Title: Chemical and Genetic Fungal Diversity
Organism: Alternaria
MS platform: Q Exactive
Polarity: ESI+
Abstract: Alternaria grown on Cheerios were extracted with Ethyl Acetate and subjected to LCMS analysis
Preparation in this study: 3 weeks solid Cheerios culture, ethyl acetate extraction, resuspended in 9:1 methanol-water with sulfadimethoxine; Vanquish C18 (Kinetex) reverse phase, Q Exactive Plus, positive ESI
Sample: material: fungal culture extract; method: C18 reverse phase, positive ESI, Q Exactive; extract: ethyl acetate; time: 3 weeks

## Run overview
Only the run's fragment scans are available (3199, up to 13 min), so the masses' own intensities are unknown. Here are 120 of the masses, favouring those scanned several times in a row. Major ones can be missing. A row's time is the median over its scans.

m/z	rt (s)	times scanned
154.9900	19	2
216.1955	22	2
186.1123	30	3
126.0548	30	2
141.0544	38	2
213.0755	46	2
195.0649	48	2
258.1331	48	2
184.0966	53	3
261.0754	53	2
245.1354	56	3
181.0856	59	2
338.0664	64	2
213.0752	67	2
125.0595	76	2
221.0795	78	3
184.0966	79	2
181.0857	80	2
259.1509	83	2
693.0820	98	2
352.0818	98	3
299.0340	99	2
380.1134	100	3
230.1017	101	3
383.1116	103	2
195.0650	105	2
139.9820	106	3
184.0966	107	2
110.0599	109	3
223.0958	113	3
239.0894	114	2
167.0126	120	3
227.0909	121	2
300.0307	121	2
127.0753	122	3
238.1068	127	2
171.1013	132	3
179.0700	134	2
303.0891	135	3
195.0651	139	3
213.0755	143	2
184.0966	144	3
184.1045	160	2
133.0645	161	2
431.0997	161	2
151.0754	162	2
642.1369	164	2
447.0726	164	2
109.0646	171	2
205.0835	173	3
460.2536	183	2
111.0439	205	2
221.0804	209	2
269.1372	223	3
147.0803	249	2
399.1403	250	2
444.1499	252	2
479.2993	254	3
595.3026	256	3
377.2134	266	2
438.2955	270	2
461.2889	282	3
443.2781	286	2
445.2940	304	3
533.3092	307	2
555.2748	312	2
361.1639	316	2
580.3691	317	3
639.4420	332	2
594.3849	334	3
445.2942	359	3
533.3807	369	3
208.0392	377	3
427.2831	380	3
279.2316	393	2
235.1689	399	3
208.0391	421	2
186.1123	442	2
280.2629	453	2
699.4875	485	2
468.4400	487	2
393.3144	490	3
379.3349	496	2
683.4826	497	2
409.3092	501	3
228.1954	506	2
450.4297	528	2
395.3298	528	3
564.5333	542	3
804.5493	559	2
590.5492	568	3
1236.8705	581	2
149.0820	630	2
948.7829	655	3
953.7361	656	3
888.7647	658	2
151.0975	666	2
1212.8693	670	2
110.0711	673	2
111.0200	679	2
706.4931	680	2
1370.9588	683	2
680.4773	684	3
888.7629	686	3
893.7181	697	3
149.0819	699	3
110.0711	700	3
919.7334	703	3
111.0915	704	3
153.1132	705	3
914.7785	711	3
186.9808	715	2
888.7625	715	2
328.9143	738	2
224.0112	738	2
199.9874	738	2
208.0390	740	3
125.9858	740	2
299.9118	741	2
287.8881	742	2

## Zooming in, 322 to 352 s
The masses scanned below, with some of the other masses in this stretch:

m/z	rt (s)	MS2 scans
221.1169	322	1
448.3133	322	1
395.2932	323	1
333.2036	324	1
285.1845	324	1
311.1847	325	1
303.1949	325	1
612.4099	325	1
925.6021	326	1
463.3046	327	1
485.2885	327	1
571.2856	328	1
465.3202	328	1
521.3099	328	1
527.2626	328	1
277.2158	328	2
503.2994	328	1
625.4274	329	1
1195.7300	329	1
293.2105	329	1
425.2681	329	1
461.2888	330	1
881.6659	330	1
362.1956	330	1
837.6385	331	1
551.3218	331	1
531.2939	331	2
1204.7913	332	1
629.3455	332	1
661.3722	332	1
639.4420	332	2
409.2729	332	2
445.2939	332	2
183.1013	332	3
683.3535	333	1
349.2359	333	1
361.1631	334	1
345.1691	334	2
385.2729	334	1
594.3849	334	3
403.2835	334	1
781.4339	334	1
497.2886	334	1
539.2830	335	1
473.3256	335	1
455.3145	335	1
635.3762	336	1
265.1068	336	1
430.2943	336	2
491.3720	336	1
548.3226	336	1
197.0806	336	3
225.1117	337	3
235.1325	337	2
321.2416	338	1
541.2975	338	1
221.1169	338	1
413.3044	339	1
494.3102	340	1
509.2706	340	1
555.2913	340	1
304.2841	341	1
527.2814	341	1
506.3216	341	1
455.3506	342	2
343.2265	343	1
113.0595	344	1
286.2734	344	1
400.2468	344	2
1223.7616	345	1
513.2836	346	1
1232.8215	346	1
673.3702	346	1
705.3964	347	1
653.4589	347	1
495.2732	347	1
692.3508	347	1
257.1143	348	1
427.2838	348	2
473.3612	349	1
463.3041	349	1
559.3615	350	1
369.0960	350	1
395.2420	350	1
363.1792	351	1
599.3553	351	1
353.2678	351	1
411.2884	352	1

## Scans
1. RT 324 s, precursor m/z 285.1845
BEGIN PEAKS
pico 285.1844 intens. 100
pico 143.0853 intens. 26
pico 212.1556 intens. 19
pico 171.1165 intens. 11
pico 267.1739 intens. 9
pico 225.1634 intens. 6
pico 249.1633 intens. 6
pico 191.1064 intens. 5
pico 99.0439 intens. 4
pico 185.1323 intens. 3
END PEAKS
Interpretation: Composition C19H25O2+; not identified further. Confidence 0.96.
Assigned peaks:
99.0439 C5H7O2+
143.0853 C11H11+
171.1165 C13H15+
185.1323 C14H17+
191.1064 C12H15O2+ loss of C7H10
212.1556 C16H20+•
225.1634 C17H21+ loss of C2H4O2
249.1633 C19H21+ loss of 2 H2O
267.1739 C19H23O+ loss of H2O
285.1844 precursor

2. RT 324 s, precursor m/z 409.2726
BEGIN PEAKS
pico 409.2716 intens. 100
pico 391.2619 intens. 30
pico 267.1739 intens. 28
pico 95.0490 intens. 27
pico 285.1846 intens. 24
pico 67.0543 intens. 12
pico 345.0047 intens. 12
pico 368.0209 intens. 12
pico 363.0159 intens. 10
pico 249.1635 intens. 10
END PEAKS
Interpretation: Composition C27H37O3+; not identified further. Confidence 0.96.
Assigned peaks:
67.0543 C5H7+
95.0490 C6H7O+
249.1635 C19H21+
267.1739 C19H23O+
285.1846 C19H25O2+
391.2619 C27H35O2+ loss of H2O
409.2716 precursor

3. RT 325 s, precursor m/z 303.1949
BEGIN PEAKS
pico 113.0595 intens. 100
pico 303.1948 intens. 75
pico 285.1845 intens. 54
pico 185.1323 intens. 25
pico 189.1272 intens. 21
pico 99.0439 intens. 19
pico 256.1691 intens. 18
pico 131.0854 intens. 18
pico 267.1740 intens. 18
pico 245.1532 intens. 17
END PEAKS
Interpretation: Composition C19H27O3+; not identified further. Confidence 1.00.
Assigned peaks:
99.0439 C5H7O2+
113.0595 C6H9O2+
131.0854 C10H11+
185.1323 C14H17+
189.1272 C13H17O+
245.1532 C16H21O2+ loss of C3H6O
267.1740 C19H23O+ loss of 2 H2O
285.1845 C19H25O2+ loss of H2O
303.1948 precursor

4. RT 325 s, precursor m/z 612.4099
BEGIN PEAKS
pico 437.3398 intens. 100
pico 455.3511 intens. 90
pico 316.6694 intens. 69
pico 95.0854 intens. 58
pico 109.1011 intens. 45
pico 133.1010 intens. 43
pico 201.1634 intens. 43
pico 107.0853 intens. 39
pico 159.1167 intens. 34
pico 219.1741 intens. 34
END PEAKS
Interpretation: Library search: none. No formula scored well. Fragments with one fitting formula: 159.1167 C12H15+, 133.1010 C10H13+, 109.1011 C8H13+, 107.0853 C8H11+, 95.0854 C7H11+.

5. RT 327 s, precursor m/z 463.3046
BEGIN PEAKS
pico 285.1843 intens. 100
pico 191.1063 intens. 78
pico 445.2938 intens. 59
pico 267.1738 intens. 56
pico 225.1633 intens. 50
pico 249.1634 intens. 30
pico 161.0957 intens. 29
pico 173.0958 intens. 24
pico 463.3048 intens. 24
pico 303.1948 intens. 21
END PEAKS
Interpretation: Composition C27H43O6+; not identified further. Confidence 1.00. Likely class: Steroids and steroid derivatives.
Assigned peaks:
161.0957 C11H13O+
173.0958 C12H13O+
191.1063 C12H15O2+
225.1633 C17H21+
249.1634 C19H21+
285.1843 C19H25O2+
303.1948 C19H27O3+
445.2938 C27H41O5+ loss of H2O
463.3048 precursor

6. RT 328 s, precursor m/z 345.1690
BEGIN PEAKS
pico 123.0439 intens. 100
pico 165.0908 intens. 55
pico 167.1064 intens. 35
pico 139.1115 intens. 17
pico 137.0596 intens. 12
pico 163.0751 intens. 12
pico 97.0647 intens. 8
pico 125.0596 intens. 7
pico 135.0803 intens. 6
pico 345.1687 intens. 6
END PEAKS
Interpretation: Composition C20H25O5+; not identified further. Confidence 1.00.
Assigned peaks:
97.0647 C6H9O+
123.0439 C7H7O2+
125.0596 C7H9O2+
135.0803 C9H11O+
137.0596 C8H9O2+
139.1115 C9H15O+
163.0751 C10H11O2+
165.0908 C10H13O2+
167.1064 C10H15O2+
345.1687 precursor

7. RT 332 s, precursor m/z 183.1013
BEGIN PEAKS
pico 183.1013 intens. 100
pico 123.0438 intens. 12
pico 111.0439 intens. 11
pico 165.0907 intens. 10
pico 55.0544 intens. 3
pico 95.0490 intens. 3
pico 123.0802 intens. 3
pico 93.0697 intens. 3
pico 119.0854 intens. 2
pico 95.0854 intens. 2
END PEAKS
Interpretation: Composition C10H15O3+; not identified further. Confidence 1.00.
Assigned peaks:
55.0544 C4H7+
93.0697 C7H9+ loss of C3H6O3
95.0490 C6H7O+ loss of C4H8O2
95.0854 C7H11+ loss of C3H4O3
111.0439 C6H7O2+ loss of C4H8O
119.0854 C9H11+ loss of CH2O2 + H2O
123.0438 C7H7O2+ loss of C3H8O
123.0802 C8H11O+ loss of C2H4O2
165.0907 C10H13O2+ loss of H2O
183.1013 precursor

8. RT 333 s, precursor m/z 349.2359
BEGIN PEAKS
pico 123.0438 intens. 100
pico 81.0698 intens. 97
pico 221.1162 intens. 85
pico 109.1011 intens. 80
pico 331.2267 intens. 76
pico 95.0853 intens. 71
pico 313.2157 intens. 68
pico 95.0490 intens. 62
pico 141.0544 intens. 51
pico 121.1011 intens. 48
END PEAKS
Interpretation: Composition C21H33O4+; not identified further. Confidence 1.00.
Assigned peaks:
81.0698 C6H9+
95.0490 C6H7O+
95.0853 C7H11+
109.1011 C8H13+
121.1011 C9H13+
123.0438 C7H7O2+
141.0544 C7H9O3+
221.1162 C13H17O3+
313.2157 C21H29O2+ loss of 2 H2O
331.2267 C21H31O3+ loss of H2O

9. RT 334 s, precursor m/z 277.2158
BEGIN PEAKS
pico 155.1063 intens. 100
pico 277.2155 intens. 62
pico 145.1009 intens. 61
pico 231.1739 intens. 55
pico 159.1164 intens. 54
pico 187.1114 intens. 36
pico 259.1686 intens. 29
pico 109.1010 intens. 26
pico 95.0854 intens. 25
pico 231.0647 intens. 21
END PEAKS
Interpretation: Composition C18H29O2+; not identified further. Confidence 1.00.
Assigned peaks:
95.0854 C7H11+
109.1010 C8H13+
145.1009 C11H13+
155.1063 C9H15O2+
159.1164 C12H15+
231.1739 C16H23O+ loss of C2H6O
277.2155 precursor

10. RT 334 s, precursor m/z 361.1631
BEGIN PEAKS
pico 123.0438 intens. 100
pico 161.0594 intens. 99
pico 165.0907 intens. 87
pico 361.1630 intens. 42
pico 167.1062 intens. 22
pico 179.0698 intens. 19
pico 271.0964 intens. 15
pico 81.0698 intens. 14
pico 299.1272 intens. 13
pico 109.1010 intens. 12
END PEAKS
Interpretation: Composition C20H25O6+; not identified further. Confidence 1.00.
Assigned peaks:
81.0698 C6H9+
109.1010 C8H13+
123.0438 C7H7O2+
161.0594 C10H9O2+
165.0907 C10H13O2+
167.1062 C10H15O2+
179.0698 C10H11O3+
271.0964 C16H15O4+ loss of C4H10O2
299.1272 C18H19O4+ loss of C2H6O2
361.1630 precursor

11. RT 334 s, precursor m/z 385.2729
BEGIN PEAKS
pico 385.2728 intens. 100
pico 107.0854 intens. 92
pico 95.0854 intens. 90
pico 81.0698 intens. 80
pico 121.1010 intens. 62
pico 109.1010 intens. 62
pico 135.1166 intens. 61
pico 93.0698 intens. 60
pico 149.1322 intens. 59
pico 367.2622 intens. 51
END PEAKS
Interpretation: Composition C25H37O3+; not identified further. Confidence 1.00. Likely class: Prenol lipids.
Assigned peaks:
81.0698 C6H9+
93.0698 C7H9+
95.0854 C7H11+
107.0854 C8H11+
109.1010 C8H13+
121.1010 C9H13+
135.1166 C10H15+
149.1322 C11H17+
367.2622 C25H35O2+ loss of H2O
385.2728 precursor

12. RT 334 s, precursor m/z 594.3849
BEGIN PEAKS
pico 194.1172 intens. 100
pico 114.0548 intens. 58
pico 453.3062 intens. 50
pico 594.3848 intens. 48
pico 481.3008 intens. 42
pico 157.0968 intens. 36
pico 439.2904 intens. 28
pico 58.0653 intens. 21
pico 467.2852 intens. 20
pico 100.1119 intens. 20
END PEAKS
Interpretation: Composition C30H52N5O7+; not identified further. Confidence 1.00.
Assigned peaks:
58.0653 C3H8N+
100.1119 C6H14N+
114.0548 C5H8NO2+
157.0968 C7H13N2O2+
194.1172 C11H16NO2+
439.2904 C22H39N4O5+
453.3062 C23H41N4O5+
467.2852 C23H39N4O6+
481.3008 C24H41N4O6+
594.3848 precursor

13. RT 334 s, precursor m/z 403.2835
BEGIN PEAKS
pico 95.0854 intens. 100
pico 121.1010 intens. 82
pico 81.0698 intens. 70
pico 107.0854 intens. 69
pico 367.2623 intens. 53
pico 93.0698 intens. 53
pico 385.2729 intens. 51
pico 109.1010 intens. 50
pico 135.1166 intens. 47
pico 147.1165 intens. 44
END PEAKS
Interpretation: [M+H]+ of C25H38O4; best candidate, uncertain: terpestacin, CC1=CCC2(C)C(=O)C(O)=C(C(C)CO)C2CC=C(C)C(O)CCC(C)=CCC1. Confidence 0.51.
Assigned peaks:
81.0698 C6H9+
93.0698 C7H9+
95.0854 C7H11+
107.0854 C8H11+
109.1010 C8H13+
121.1010 C9H13+
135.1166 C10H15+
147.1165 C11H15+
367.2623 C25H35O2+ loss of 2 H2O
385.2729 C25H37O3+ loss of H2O
Chance of each structure for C25H38O4 [M+H]+:
terpestacin, CC1=CCC2(C)C(=O)C(O)=C(C(C)CO)C2CC=C(C)C(O)CCC(C)=CCC1 51%
none of these 49%

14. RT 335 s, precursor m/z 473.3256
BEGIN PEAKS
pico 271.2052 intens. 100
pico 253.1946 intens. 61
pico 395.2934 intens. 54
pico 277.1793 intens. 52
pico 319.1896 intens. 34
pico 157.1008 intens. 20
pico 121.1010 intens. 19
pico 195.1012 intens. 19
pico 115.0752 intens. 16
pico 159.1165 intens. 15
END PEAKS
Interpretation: Composition C29H45O5+; not identified further. Confidence 1.00.
Assigned peaks:
115.0752 C6H11O2+
121.1010 C9H13+
157.1008 C12H13+
159.1165 C12H15+
195.1012 C11H15O3+
253.1946 C19H25+
271.2052 C19H27O+
277.1793 C17H25O3+
319.1896 C19H27O4+
395.2934 C27H39O2+ loss of C2H6O3

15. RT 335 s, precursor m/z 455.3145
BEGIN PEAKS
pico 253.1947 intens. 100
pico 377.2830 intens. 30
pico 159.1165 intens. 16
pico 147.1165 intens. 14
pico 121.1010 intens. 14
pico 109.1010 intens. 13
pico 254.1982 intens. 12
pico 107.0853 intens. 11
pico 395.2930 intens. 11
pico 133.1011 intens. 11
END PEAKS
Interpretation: Composition C29H43O4+; not identified further. Confidence 0.99.
Assigned peaks:
107.0853 C8H11+
109.1010 C8H13+
121.1010 C9H13+
133.1011 C10H13+
147.1165 C11H15+
159.1165 C12H15+
253.1947 C19H25+
377.2830 C27H37O+ loss of C2H6O3
395.2930 C27H39O2+ loss of C2H4O2

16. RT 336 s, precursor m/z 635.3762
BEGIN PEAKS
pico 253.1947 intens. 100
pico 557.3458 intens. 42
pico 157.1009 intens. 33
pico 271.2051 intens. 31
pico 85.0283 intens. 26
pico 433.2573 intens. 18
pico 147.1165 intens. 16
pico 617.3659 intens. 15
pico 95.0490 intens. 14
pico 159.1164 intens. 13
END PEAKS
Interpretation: Ion C35H55O10+, likely [M+H]+ of C35H54O10; structure open. Confidence 0.98.
Assigned peaks:
85.0283 C4H5O2+
95.0490 C6H7O+
147.1165 C11H15+
157.1009 C12H13+
159.1164 C12H15+
253.1947 C19H25+
271.2051 C19H27O+
433.2573 C25H37O6+
557.3458 C33H49O7+ loss of C2H6O3
617.3659 C35H53O9+ loss of H2O

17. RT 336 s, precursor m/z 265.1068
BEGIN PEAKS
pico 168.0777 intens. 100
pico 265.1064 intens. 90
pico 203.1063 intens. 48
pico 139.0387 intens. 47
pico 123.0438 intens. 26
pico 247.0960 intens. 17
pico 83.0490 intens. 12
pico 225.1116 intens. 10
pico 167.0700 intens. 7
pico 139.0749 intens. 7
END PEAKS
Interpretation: Composition C14H17O5+; not identified further. Confidence 1.00.
Assigned peaks:
83.0490 C5H7O+
123.0438 C7H7O2+
139.0387 C7H7O3+
139.0749 C8H11O2+
167.0700 C9H11O3+ loss of C5H6O2
168.0777 C9H12O3+•
203.1063 C13H15O2+ loss of CH2O3
247.0960 C14H15O4+ loss of H2O
265.1064 precursor

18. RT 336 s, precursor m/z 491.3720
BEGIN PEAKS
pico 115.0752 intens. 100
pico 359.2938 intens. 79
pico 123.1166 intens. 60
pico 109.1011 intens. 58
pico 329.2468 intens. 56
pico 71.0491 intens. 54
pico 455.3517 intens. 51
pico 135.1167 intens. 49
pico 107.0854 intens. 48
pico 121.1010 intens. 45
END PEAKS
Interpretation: Composition C30H51O5+; not identified further. Confidence 1.00.
Assigned peaks:
71.0491 C4H7O+
107.0854 C8H11+
109.1011 C8H13+
115.0752 C6H11O2+
121.1010 C9H13+
123.1166 C9H15+
135.1167 C10H15+
329.2468 C22H33O2+
359.2938 C24H39O2+
455.3517 C30H47O3+ loss of 2 H2O

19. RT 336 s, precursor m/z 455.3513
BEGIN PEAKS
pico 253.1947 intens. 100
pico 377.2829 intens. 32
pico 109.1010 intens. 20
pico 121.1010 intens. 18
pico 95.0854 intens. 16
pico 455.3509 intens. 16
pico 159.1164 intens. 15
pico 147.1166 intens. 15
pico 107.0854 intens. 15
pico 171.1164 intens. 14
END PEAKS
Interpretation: Composition C30H47O3+; not identified further. Confidence 0.98.
Assigned peaks:
95.0854 C7H11+
107.0854 C8H11+
109.1010 C8H13+
121.1010 C9H13+
147.1166 C11H15+
159.1164 C12H15+
171.1164 C13H15+
253.1947 C19H25+
377.2829 C27H37O+
455.3509 precursor

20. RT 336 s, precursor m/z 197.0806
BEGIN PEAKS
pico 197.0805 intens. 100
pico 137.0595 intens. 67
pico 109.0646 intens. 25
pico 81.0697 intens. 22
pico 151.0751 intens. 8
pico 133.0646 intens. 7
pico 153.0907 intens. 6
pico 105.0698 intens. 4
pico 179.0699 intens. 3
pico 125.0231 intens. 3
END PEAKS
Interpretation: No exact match. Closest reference: Terrein, CCCC1CC(=O)C(=O)C1=O ([M+H]+ 155.0703), shifted by +42.0106 (+C2H2O). Likely C10H12O4, observed as [M+H]+. Reads as an acetyl group added. The link is tentative.
Assigned peaks:
81.0697 C6H9+
109.0646 C7H9O+ loss of C3H4O3
133.0646 C9H9O+ loss of CH2O2 + H2O
137.0595 C8H9O2+ loss of C2H4O2
151.0751 C9H11O2+ loss of CH2O2
179.0699 C10H11O3+ loss of H2O
197.0805 precursor

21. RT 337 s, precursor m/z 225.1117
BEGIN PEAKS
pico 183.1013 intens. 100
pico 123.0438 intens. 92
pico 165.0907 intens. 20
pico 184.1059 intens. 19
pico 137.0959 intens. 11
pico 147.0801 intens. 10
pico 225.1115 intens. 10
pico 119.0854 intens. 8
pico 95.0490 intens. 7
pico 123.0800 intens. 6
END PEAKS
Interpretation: Ion C12H17O4+, likely [M+H]+ of C12H16O4; structure open. Confidence 0.98.
Assigned peaks:
95.0490 C6H7O+
119.0854 C9H11+
123.0438 C7H7O2+
123.0800 C8H11O+
137.0959 C9H13O+ loss of C3H4O3
147.0801 C10H11O+ loss of C2H6O3
165.0907 C10H13O2+ loss of C2H4O2
183.1013 C10H15O3+ loss of C2H2O
225.1115 precursor

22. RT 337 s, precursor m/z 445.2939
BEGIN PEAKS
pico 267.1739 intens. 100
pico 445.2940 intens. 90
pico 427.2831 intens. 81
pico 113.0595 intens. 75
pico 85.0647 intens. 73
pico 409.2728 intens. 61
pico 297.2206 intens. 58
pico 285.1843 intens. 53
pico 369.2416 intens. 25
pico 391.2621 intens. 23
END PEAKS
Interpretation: Composition C27H41O5+; not identified further. Confidence 1.00.
Assigned peaks:
85.0647 C5H9O+
113.0595 C6H9O2+
267.1739 C19H23O+
285.1843 C19H25O2+
297.2206 C21H29O+
369.2416 C24H33O3+ loss of C3H8O2
391.2621 C27H35O2+ loss of 3 H2O
409.2728 C27H37O3+ loss of 2 H2O
427.2831 C27H39O4+ loss of H2O
445.2940 precursor

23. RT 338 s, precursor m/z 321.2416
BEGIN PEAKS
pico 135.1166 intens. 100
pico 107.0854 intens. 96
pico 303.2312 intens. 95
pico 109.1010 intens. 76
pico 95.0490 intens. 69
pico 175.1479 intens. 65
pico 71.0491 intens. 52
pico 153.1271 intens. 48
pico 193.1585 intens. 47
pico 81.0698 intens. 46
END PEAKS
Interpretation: Ion C20H33O3+, likely [M+H]+ of C20H32O3; structure open. Confidence 0.77.
Assigned peaks:
71.0491 C4H7O+
81.0698 C6H9+
95.0490 C6H7O+
107.0854 C8H11+
109.1010 C8H13+
135.1166 C10H15+
153.1271 C10H17O+
175.1479 C13H19+
193.1585 C13H21O+
303.2312 C20H31O2+ loss of H2O

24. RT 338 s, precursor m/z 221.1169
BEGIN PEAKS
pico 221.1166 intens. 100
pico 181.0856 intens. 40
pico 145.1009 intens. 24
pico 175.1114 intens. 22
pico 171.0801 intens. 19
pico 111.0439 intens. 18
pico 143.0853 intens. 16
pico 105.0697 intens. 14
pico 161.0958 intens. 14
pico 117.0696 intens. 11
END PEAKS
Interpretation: Composition C13H17O3+; not identified further. Confidence 1.00.
Assigned peaks:
105.0697 C8H9+
111.0439 C6H7O2+
117.0696 C9H9+
143.0853 C11H11+ loss of C2H6O3
145.1009 C11H13+ loss of C2H4O3
161.0958 C11H13O+ loss of C2H4O2
171.0801 C12H11O+
175.1114 C12H15O+ loss of CH2O2
181.0856 C10H13O3+ loss of C3H4
221.1166 precursor

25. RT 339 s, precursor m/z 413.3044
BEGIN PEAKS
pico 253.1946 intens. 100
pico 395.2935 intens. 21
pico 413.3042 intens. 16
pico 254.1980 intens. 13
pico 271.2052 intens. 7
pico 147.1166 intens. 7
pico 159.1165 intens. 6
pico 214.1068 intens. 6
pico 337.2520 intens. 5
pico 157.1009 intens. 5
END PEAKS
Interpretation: Composition C27H41O3+; not identified further. Confidence 0.99.
Assigned peaks:
147.1166 C11H15+
157.1009 C12H13+
159.1165 C12H15+
253.1946 C19H25+
271.2052 C19H27O+
337.2520 C24H33O+ loss of C3H8O2
395.2935 C27H39O2+ loss of H2O
413.3042 precursor

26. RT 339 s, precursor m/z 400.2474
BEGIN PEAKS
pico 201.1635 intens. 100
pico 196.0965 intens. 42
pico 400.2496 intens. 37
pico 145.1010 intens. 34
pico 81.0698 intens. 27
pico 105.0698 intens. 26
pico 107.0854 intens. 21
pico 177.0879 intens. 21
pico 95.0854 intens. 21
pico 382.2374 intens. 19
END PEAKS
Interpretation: [M+H]+ of C24H33NO4. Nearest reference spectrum Altersetin, CC=CC=CC1C=CC2CC(C)CCC2C1(C)C(O)=C1C(=O)C(C(C)O)N=C1O; the fit is partial, so an isomer is as likely. The isomer CC=CC=CC1C=CC2CC(C)CCC2C1(C)C(=O)c1c(O)[nH]c(C(C)O)c1O fits about as well.
Assigned peaks:
81.0698 C6H9+
95.0854 C7H11+
105.0698 C8H9+
107.0854 C8H11+
145.1010 C11H13+
196.0965 C10H14NO3+
201.1635 C15H21+
382.2374 C24H32NO3+ loss of H2O
400.2496 precursor

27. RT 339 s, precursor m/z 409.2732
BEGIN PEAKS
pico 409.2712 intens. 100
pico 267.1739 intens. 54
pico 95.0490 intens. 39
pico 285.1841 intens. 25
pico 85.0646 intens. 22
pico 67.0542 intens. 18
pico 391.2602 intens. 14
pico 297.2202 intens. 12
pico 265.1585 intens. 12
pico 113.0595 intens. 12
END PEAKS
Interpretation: Ion formula probably C27H37O3+. Confidence 0.55.
Assigned peaks:
67.0542 C5H7+
85.0646 C5H9O+
95.0490 C6H7O+
113.0595 C6H9O2+
265.1585 C19H21O+
267.1739 C19H23O+
285.1841 C19H25O2+
297.2202 C21H29O+
409.2712 precursor

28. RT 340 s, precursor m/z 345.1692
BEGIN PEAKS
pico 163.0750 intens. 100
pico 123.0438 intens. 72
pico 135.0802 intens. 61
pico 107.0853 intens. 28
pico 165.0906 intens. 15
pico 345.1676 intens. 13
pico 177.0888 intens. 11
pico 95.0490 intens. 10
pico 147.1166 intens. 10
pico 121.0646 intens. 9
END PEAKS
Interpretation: Composition C20H25O5+; not identified further. Confidence 0.99.
Assigned peaks:
95.0490 C6H7O+
107.0853 C8H11+
121.0646 C8H9O+
123.0438 C7H7O2+
135.0802 C9H11O+
147.1166 C11H15+
163.0750 C10H11O2+
165.0906 C10H13O2+
345.1676 precursor

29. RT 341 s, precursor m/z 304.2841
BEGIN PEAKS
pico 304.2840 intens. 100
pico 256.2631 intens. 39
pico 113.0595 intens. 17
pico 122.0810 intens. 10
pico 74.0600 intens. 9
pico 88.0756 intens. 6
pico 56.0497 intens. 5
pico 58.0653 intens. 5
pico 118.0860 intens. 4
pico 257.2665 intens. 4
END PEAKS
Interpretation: Composition C17H38NO3+; not identified further. Confidence 0.99.
Assigned peaks:
56.0497 C3H6N+
58.0653 C3H8N+
74.0600 C3H8NO+
88.0756 C4H10NO+
113.0595 C6H9O2+
118.0860 C5H12NO2+
122.0810 C4H12NO3+
256.2631 C16H34NO+ loss of CH4O2
304.2840 precursor

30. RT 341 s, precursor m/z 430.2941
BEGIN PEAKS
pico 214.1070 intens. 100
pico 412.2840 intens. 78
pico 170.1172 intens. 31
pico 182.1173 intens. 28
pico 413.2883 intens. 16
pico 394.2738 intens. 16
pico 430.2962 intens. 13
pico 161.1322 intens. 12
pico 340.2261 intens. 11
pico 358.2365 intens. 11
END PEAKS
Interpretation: [M+H]+ of C26H39NO4; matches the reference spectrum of CCC(C)c1c(O)c(C(=O)C2C3C(C)CC(C)CC3C=CC2C2(C)OC2C)c(O)n1C.
Assigned peaks:
161.1322 C12H17+
170.1172 C9H16NO2+
182.1173 C10H16NO2+
214.1070 C10H16NO4+
340.2261 C22H30NO2+ loss of C4H10O2
358.2365 C22H32NO3+ loss of C4H8O
394.2738 C26H36NO2+ loss of 2 H2O
412.2840 C26H38NO3+ loss of H2O
430.2962 precursor

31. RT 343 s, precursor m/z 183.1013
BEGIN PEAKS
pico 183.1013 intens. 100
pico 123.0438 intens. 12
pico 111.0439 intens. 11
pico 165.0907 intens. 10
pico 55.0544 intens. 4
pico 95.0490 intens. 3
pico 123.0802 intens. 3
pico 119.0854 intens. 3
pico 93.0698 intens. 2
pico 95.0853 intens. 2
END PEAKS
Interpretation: Composition C10H15O3+; not identified further. Confidence 1.00.
Assigned peaks:
55.0544 C4H7+
93.0698 C7H9+ loss of C3H6O3
95.0490 C6H7O+ loss of C4H8O2
95.0853 C7H11+ loss of C3H4O3
111.0439 C6H7O2+ loss of C4H8O
119.0854 C9H11+ loss of CH2O2 + H2O
123.0438 C7H7O2+ loss of C3H8O
123.0802 C8H11O+ loss of C2H4O2
165.0907 C10H13O2+ loss of H2O
183.1013 precursor

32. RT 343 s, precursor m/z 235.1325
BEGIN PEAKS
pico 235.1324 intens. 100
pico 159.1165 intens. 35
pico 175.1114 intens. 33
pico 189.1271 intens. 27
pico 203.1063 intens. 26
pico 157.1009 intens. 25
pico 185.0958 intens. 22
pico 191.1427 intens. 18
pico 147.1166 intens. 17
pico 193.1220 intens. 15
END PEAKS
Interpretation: Composition C14H19O3+; not identified further. Confidence 1.00. Likely class: Pyrans.
Assigned peaks:
147.1166 C11H15+ loss of C3H4O3
157.1009 C12H13+ loss of C2H6O3
159.1165 C12H15+ loss of C2H4O3
175.1114 C12H15O+ loss of C2H4O2
185.0958 C13H13O+
189.1271 C13H17O+ loss of CH2O2
191.1427 C13H19O+ loss of CO2
193.1220 C12H17O2+ loss of C2H2O
203.1063 C13H15O2+ loss of CH4O
235.1324 precursor

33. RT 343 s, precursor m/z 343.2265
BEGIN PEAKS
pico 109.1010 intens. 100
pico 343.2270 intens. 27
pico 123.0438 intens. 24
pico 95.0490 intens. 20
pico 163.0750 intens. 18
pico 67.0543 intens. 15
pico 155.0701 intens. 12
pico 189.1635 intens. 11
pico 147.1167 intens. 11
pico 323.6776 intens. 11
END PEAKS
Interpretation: Composition C22H31O3+; not identified further. Confidence 1.00.
Assigned peaks:
67.0543 C5H7+
95.0490 C6H7O+
109.1010 C8H13+
123.0438 C7H7O2+
147.1167 C11H15+
155.0701 C8H11O3+
163.0750 C10H11O2+
189.1635 C14H21+
343.2270 precursor

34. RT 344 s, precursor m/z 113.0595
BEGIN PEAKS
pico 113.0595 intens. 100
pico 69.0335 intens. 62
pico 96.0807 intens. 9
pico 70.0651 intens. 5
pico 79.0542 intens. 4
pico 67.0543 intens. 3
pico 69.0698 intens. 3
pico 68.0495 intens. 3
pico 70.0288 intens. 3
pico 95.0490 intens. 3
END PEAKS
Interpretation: Composition C6H9O2+; not identified further. Confidence 1.00.
Assigned peaks:
67.0543 C5H7+ loss of CH2O2
69.0335 C4H5O+ loss of C2H4O
69.0698 C5H9+ loss of CO2
95.0490 C6H7O+ loss of H2O
113.0595 precursor
Chance of each structure for C6H10O3 [M+H-H2O]+:
(Hydroxyethyl)methacrylate, C=C(C)C(=O)OCCO 39%
none of these 61%

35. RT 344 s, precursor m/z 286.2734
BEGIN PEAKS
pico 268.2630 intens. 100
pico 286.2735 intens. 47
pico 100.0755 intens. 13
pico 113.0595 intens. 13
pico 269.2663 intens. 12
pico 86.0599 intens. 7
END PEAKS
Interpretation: Ion C17H36NO2+, likely [M+H]+ of C17H35NO2; structure open. Confidence 0.93.
Assigned peaks:
86.0599 C4H8NO+
100.0755 C5H10NO+
113.0595 C6H9O2+
268.2630 C17H34NO+ loss of H2O
286.2735 precursor

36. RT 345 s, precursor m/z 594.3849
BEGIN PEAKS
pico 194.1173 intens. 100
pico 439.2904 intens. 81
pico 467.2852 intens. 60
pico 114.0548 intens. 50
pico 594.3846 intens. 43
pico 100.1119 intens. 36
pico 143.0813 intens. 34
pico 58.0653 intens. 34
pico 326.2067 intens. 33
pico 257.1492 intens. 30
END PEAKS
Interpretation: Ion C30H52N5O7+, likely [M+H]+ of C30H51N5O7; structure open. Confidence 1.00. Likely class: Peptidomimetics.
Assigned peaks:
58.0653 C3H8N+
100.1119 C6H14N+
114.0548 C5H8NO2+
143.0813 C6H11N2O2+
194.1173 C11H16NO2+
257.1492 C12H21N2O4+
326.2067 C16H28N3O4+
439.2904 C22H39N4O5+
467.2852 C23H39N4O6+
594.3846 precursor

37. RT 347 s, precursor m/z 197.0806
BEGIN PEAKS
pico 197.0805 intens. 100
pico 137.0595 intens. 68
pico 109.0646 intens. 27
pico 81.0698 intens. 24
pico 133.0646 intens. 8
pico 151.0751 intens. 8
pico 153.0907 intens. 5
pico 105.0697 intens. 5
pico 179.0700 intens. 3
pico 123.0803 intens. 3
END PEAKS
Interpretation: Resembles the [M+H]+ spectrum of Terrein (CCCC1CC(=O)C(=O)C1=O, m/z 155.0703); the precursor differs by +C2H2O. Likely C10H12O4, observed as [M+H]+. Reads as an acetyl group added. The scaffold is a hypothesis.
Assigned peaks:
81.0698 C6H9+
109.0646 C7H9O+ loss of C3H4O3
123.0803 C8H11O+ loss of C2H2O3
133.0646 C9H9O+ loss of CH2O2 + H2O
137.0595 C8H9O2+ loss of C2H4O2
151.0751 C9H11O2+ loss of CH2O2
179.0700 C10H11O3+ loss of H2O
197.0805 precursor

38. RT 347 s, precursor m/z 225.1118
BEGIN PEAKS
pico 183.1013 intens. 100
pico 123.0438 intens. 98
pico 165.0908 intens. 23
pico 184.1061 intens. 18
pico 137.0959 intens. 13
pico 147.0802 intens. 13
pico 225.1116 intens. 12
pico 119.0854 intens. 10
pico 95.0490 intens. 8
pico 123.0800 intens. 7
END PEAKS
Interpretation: Ion C12H17O4+, likely [M+H]+ of C12H16O4; structure open. Confidence 0.98.
Assigned peaks:
95.0490 C6H7O+
119.0854 C9H11+
123.0438 C7H7O2+
123.0800 C8H11O+
137.0959 C9H13O+ loss of C3H4O3
147.0802 C10H11O+ loss of C2H6O3
165.0908 C10H13O2+ loss of C2H4O2
183.1013 C10H15O3+ loss of C2H2O
225.1116 precursor

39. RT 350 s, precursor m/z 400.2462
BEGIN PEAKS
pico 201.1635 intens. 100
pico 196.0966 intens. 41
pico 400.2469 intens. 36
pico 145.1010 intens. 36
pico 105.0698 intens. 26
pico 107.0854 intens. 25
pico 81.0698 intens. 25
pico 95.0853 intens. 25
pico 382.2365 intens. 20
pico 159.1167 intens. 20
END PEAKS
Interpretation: Level 3: C24H33NO4 | [M+H]+ | Altersetin or isomer | C1(=C(O)C2(C)C(C=CC=CC)C=CC3CC(C)CCC32)C(=O)C(C(C)O)N=C1O The spectrum does not separate it from CC=CC=CC1C=CC2CC(C)CCC2C1(C)C(=O)c1c(O)[nH]c(C(C)O)c1O.
Assigned peaks:
81.0698 C6H9+
95.0853 C7H11+
105.0698 C8H9+
107.0854 C8H11+
145.1010 C11H13+
159.1167 C12H15+
196.0966 C10H14NO3+
201.1635 C15H21+
382.2365 C24H32NO3+ loss of H2O
400.2469 precursor

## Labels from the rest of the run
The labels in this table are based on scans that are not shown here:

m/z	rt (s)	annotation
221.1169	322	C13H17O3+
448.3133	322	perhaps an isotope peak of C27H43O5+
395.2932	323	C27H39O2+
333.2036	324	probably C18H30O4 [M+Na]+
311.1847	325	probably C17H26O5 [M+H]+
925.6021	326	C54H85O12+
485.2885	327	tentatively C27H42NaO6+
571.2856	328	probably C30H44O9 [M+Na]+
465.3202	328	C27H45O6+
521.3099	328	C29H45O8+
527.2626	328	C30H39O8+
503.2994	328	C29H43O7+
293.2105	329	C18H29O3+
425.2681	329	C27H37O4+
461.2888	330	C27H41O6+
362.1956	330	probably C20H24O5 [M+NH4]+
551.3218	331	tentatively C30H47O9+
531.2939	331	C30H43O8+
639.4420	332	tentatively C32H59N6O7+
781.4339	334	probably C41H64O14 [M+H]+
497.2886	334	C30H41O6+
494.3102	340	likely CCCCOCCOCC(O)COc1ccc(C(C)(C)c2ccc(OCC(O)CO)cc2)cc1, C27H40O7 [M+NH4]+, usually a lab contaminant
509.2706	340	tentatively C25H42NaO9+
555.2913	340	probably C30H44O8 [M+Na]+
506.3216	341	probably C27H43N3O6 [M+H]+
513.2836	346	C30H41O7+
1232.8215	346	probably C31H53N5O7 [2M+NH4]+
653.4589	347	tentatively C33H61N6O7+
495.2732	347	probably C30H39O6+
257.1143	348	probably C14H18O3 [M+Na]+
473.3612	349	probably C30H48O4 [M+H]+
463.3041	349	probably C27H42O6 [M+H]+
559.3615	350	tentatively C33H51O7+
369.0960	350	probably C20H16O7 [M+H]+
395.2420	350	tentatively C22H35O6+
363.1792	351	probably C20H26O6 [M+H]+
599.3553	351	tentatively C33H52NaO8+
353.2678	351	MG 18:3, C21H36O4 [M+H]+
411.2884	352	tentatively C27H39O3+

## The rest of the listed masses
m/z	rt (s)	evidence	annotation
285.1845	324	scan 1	C19H25O2+
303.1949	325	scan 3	C19H27O3+
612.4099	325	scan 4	unlabelled
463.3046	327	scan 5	C27H43O6+
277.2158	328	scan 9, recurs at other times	C18H29O2+ (perhaps background, or a peak's tail)
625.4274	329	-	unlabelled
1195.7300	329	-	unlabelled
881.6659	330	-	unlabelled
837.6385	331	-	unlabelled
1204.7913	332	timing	probably [2M+NH4]+ of the molecule that gives 594.3849 (C30H51N5O7)
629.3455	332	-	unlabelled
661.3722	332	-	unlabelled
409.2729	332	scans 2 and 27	C27H37O3+
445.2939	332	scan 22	C27H41O5+
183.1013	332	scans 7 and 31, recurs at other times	C10H15O3+ (perhaps background, or a peak's tail)
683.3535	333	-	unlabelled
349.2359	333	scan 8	C21H33O4+
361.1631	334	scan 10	C20H25O6+
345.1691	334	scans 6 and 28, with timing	probably [M+H]+ of the molecule that gives 362.1956 (C20H24O5)
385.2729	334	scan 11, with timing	probably [M+H-H2O]+ of the molecule that gives 403.2835 (tentatively terpestacin)
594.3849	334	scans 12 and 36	probably C30H51N5O7 [M+H]+
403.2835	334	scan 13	tentatively terpestacin, C25H38O4 [M+H]+
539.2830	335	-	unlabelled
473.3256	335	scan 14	C29H45O5+
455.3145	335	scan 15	C29H43O4+
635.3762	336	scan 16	probably C35H54O10 [M+H]+
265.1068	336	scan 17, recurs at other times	C14H17O5+ (perhaps background, or a peak's tail)
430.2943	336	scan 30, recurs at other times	putatively CCC(C)c1c(O)c(C(=O)C2C3C(C)CC(C)CC3C=CC2C2(C)OC2C)c(O)n1C, C26H39NO4 [M+H]+ (perhaps background, or a peak's tail)
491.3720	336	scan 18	C30H51O5+
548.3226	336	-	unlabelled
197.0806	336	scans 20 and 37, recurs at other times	probably C10H12O4 [M+H]+ (perhaps background, or a peak's tail)
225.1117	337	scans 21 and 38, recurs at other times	probably C12H16O4 [M+H]+ (perhaps background, or a peak's tail)
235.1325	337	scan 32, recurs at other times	C14H19O3+ (perhaps background, or a peak's tail)
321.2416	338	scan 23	probably C20H32O3 [M+H]+
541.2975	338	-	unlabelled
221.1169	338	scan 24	C13H17O3+
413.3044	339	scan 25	C27H41O3+
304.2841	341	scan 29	C17H38NO3+
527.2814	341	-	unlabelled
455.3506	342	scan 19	C30H47O3+
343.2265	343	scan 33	C22H31O3+
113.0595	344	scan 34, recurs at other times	C6H9O2+ (perhaps background, or a peak's tail)
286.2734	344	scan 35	probably C17H35NO2 [M+H]+
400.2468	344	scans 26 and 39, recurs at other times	tentatively Altersetin or an isomer, C24H33NO4 [M+H]+ (perhaps background, or a peak's tail)
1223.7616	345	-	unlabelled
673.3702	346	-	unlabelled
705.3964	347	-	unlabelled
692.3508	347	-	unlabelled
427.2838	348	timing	probably [M+H-2H2O]+ of the molecule that gives 463.3041 (C27H42O6)

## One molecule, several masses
- At 330 s, 2 masses probably come from one molecule, C20H24O5: 362.1956 [M+NH4]+ and 345.1691 [M+H]+.
- At 334 s, 2 masses probably come from one molecule, C30H51N5O7: 594.3849 [M+H]+ and 1204.7913 [2M+NH4]+.
- At 334 s, 2 masses probably come from one molecule, tentatively terpestacin (C25H38O4): 403.2835 [M+H]+ and 385.2729 [M+H-H2O]+.
- At 349 s, 2 masses probably come from one molecule, C27H42O6: 463.3041 [M+H]+ and 427.2838 [M+H-2H2O]+.